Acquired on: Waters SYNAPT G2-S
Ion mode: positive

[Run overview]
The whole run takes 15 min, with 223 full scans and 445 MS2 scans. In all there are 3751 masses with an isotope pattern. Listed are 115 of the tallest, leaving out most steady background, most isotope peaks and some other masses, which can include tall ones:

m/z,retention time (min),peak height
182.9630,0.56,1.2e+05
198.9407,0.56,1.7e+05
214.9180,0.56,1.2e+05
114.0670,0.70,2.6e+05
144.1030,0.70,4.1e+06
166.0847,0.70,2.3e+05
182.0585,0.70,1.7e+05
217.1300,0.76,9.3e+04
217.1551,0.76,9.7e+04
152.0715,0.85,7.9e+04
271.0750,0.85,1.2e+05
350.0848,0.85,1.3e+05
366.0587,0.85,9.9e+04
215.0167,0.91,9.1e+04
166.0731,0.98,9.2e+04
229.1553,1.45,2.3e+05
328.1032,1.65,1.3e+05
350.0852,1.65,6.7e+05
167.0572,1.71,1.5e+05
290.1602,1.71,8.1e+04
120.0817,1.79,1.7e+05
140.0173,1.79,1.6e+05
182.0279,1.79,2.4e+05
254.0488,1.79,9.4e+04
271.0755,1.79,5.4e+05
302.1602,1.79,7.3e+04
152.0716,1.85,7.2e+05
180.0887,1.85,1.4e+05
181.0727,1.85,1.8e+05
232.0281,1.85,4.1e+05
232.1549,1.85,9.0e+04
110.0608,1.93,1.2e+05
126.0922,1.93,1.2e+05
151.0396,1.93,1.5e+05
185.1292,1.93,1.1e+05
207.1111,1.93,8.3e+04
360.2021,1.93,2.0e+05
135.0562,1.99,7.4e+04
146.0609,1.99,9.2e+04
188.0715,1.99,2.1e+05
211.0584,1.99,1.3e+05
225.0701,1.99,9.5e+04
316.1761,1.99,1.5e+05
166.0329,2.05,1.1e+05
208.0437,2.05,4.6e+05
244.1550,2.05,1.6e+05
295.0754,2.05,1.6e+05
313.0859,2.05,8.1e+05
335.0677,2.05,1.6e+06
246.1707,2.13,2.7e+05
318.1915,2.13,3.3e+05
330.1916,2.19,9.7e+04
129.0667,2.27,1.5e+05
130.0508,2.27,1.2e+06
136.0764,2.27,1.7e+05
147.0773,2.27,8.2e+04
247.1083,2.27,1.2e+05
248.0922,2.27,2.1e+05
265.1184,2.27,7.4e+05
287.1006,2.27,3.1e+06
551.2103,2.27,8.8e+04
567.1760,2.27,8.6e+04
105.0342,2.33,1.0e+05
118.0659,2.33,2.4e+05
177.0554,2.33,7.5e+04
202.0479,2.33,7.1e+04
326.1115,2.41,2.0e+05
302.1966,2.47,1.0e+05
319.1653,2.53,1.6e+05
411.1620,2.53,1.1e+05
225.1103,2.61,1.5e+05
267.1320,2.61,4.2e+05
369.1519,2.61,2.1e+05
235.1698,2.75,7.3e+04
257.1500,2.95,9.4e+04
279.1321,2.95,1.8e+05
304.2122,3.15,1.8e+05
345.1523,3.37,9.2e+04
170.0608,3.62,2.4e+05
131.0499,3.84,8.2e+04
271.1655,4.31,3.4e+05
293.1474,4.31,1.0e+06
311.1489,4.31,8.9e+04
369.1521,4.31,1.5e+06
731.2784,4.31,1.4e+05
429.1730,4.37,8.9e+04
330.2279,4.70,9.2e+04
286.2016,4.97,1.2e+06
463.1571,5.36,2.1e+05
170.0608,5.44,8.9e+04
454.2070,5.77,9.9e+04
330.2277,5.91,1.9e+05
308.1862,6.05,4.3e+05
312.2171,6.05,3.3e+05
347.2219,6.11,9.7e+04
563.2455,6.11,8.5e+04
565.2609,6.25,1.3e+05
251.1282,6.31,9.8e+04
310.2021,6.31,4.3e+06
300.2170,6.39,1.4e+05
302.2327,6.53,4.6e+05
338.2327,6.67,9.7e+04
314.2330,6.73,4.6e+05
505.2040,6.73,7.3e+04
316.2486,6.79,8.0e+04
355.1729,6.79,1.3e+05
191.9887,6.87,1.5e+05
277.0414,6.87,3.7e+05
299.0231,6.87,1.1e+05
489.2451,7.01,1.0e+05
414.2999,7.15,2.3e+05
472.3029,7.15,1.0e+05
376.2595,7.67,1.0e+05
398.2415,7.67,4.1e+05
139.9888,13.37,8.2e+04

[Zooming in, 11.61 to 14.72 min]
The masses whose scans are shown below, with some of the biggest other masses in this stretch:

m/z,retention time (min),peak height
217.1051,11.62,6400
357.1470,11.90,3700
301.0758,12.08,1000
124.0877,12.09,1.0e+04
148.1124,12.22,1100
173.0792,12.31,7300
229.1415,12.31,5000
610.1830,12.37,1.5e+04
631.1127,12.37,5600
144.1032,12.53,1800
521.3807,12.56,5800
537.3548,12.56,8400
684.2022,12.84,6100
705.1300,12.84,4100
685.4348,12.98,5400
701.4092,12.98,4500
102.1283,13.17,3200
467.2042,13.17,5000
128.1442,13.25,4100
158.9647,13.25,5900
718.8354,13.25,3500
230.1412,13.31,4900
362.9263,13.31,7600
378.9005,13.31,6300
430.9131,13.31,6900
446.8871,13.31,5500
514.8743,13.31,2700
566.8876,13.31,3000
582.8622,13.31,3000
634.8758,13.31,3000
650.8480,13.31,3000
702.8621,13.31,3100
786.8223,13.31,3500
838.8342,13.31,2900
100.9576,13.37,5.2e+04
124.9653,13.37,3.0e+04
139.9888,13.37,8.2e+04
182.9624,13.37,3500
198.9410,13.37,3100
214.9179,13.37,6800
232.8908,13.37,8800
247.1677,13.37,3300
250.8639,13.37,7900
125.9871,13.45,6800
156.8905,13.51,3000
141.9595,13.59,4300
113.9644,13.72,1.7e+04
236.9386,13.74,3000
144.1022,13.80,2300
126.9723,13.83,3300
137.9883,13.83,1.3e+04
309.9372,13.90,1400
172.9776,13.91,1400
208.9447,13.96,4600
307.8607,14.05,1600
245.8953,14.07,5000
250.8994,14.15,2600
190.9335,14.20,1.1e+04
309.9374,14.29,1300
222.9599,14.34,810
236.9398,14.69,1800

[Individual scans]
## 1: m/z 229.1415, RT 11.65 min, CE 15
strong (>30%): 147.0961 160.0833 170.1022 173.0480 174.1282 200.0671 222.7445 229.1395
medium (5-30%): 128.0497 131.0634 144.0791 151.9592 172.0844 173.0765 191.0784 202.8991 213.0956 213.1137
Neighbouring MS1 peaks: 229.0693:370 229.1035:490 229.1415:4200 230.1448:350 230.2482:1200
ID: No formula scored well. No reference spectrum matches.

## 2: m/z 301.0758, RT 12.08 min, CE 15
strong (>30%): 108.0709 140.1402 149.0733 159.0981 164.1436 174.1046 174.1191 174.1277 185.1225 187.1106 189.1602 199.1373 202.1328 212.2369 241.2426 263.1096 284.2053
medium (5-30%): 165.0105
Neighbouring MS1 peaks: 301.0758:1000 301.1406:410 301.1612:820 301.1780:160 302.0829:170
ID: Composition C18H15NaOP+; not identified further. Another ion of the same compound would help confirm this. Much of the strong signal is not assigned to this ion. The spectrum may be mixed.

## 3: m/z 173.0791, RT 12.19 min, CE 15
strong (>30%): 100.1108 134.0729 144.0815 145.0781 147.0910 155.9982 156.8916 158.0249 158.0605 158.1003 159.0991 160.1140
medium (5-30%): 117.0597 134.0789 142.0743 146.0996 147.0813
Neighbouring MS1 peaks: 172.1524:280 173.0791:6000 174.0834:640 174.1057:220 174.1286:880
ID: No formula scored well. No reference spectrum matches.

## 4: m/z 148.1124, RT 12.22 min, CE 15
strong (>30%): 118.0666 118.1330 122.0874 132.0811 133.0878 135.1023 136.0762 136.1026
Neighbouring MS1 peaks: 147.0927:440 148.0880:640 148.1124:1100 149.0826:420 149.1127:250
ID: C10H14N+; most likely C10H13N as [M+H]+. No structure assigned. Much of the strong signal is not assigned to this ion. The spectrum may be mixed.

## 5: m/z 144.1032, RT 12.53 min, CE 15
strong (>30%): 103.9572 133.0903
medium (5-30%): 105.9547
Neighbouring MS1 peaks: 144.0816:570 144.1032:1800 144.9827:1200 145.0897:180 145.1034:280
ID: Best ion formula, uncertain: C7H14NO2+. Much of the strong signal is not assigned to this ion. The spectrum may be mixed.

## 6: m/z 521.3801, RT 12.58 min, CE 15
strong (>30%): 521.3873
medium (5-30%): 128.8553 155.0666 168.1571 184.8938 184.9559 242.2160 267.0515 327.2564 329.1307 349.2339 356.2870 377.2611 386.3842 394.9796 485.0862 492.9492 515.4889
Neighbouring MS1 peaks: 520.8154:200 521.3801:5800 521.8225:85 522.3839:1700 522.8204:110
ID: Best ion formula, uncertain: C29H54NaO6+. A better scan would help confirm this. Much of the strong signal is not assigned to this ion.

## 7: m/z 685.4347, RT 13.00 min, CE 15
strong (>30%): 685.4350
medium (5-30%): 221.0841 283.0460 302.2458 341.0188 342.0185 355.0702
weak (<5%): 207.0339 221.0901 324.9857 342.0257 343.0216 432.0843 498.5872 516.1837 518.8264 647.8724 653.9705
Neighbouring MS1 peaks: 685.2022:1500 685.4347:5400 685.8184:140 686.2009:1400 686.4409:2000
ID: Best ion formula, uncertain: C42H63NaO4P+. Another ion of the same compound would help confirm this.

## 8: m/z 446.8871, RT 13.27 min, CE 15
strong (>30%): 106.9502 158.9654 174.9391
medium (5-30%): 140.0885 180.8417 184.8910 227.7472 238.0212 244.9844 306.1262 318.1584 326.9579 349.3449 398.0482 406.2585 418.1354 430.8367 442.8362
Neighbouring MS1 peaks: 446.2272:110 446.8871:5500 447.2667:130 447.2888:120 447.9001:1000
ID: Reads as inorganic or metal-containing ion. A better scan would help confirm this. (p = 0.78)

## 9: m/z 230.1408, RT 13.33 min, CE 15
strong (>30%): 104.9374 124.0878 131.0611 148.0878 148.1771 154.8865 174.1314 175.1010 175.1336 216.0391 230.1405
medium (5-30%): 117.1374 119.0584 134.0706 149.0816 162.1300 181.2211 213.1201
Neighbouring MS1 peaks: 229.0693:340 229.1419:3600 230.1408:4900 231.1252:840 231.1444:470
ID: Best ion formula, uncertain: C12H16N5+. This spectrum alone may not be enough to confirm it. Much of the strong signal is not assigned to this ion.

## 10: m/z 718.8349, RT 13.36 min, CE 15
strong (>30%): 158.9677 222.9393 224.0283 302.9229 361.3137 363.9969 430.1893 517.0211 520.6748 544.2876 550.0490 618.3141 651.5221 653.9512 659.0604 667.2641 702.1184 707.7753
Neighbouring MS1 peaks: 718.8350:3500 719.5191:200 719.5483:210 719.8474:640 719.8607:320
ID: Reads as salt cluster ion (C10H10O20Na10K+). A better scan would help confirm this. (p = 0.81)

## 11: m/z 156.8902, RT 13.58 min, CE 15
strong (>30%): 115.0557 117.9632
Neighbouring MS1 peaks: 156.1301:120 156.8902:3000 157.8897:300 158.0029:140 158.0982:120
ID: Reads as inorganic or metal-containing ion. A better scan would help confirm this. (p = 0.77)

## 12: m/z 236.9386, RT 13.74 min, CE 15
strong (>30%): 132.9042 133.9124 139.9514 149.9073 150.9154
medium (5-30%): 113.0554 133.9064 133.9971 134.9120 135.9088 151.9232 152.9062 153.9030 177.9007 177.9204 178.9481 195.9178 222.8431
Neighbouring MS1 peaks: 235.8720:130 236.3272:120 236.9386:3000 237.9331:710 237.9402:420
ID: Reads as inorganic or metal-containing ion. A better scan would help confirm this. (p = 0.78)

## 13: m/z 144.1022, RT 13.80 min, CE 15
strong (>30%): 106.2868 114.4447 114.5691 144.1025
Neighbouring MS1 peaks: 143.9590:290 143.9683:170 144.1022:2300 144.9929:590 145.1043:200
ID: Best ion formula, uncertain: C7H14NO2+. A better scan would help confirm this. Much of the strong signal is not assigned to this ion.

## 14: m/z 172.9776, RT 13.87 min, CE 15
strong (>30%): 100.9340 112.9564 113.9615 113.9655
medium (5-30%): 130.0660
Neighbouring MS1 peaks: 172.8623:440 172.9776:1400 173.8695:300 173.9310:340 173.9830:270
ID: Reads as inorganic or metal-containing ion. (p = 0.80) The spectrum may be mixed.

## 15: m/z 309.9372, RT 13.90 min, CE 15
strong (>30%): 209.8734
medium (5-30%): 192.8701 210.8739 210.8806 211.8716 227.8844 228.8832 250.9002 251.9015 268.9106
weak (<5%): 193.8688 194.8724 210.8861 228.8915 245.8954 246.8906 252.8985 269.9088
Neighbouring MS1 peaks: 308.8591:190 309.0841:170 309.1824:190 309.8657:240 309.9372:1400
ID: Reads as inorganic or metal-containing ion. (p = 0.80)

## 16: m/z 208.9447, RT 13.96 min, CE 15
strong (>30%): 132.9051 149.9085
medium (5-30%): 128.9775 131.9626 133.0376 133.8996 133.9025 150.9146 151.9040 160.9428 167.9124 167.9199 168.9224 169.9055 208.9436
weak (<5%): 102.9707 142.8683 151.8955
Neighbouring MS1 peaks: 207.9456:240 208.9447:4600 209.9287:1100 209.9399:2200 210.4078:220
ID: Reads as inorganic or metal-containing ion. (p = 0.80)

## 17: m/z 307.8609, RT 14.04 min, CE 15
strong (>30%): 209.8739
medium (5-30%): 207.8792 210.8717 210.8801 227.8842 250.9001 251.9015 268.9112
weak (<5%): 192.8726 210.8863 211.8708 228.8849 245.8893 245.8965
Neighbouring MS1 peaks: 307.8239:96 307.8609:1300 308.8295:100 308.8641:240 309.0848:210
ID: Reads as inorganic or metal-containing ion. (p = 0.80)

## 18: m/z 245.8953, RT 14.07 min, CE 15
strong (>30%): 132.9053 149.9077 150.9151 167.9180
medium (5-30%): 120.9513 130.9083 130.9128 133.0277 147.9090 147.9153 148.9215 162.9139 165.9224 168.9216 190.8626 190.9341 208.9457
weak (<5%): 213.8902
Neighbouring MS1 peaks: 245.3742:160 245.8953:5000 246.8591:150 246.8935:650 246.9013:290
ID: Reads as inorganic or metal-containing ion. (p = 0.80)

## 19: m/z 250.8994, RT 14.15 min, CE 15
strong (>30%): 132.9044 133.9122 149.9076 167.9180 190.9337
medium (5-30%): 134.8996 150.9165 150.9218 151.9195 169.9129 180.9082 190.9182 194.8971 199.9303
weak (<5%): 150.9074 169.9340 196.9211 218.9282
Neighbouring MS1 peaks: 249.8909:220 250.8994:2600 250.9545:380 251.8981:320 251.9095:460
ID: Reads as inorganic or metal-containing ion. (p = 0.80)

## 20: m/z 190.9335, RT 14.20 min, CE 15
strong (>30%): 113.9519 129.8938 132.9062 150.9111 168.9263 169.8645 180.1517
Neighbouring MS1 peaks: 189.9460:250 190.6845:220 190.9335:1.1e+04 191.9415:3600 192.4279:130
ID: Reads as inorganic or metal-containing ion. A better scan would help confirm this. (p = 0.78)

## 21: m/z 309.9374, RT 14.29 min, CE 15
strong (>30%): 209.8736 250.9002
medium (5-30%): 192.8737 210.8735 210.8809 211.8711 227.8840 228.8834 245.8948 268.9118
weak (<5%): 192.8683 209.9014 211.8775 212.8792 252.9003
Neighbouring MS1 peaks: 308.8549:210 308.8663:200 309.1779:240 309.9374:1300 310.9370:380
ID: Reads as inorganic or metal-containing ion. (p = 0.80)

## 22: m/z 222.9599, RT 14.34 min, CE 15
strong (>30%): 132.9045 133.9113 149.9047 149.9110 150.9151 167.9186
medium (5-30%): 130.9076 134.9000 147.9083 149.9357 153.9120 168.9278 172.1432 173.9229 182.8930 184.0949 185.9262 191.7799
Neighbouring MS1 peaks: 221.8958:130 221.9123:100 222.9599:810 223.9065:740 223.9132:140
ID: Reads as inorganic or metal-containing ion. A better scan would help confirm this. (p = 0.78)

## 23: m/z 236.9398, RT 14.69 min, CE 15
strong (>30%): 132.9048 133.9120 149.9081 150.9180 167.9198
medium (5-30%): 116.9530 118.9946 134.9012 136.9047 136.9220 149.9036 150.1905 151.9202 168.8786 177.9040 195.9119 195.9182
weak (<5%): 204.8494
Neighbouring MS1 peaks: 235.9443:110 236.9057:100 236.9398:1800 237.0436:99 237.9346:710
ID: Reads as inorganic or metal-containing ion. (p = 0.80)

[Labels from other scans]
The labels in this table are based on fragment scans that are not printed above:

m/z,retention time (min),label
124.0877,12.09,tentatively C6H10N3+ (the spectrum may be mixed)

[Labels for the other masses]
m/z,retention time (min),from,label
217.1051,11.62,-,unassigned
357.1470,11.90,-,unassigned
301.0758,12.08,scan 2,probably C18H15NaOP+ (the spectrum may be mixed)
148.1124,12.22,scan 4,probably C10H13N [M+H]+ (the spectrum may be mixed)
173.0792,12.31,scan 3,unassigned
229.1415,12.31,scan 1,unassigned
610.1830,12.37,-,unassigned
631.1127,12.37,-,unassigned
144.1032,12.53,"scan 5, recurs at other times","tentatively C7H14NO2+ (the spectrum may be mixed) (perhaps background, or a peak's tail)"
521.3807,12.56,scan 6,tentatively C29H54NaO6+ (the spectrum may be mixed)
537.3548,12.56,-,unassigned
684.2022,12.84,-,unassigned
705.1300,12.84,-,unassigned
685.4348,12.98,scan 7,tentatively C42H63NaO4P+
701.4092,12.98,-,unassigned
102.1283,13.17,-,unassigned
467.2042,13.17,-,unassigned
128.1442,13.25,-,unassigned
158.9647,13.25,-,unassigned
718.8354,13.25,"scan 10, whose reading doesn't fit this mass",unassigned
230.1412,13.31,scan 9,tentatively C12H16N5+ (the spectrum may be mixed)
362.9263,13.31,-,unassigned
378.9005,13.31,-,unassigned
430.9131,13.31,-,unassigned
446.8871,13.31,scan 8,probably an inorganic or metal-containing ion
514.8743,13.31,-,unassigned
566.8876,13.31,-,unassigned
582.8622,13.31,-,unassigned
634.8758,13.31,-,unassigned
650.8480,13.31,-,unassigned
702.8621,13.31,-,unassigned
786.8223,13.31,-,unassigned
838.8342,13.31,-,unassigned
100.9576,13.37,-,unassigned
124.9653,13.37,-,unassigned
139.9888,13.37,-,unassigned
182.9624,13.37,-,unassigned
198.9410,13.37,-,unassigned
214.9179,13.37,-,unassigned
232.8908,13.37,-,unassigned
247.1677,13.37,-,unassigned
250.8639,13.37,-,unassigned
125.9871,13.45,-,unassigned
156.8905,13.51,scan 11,probably an inorganic or metal-containing ion
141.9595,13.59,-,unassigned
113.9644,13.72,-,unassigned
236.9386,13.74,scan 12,probably an inorganic or metal-containing ion
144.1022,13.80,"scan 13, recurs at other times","tentatively C7H14NO2+ (the spectrum may be mixed) (perhaps background, or a peak's tail)"
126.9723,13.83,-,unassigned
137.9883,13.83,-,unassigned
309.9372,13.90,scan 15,probably an inorganic or metal-containing ion
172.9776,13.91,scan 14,probably an inorganic or metal-containing ion
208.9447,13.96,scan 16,probably an inorganic or metal-containing ion
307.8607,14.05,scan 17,probably an inorganic or metal-containing ion
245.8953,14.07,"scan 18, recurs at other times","probably an inorganic or metal-containing ion (perhaps background, or a peak's tail)"
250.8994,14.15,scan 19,probably an inorganic or metal-containing ion
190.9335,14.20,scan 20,probably an inorganic or metal-containing ion
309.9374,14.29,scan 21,probably an inorganic or metal-containing ion
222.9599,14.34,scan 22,probably an inorganic or metal-containing ion
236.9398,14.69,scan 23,probably an inorganic or metal-containing ion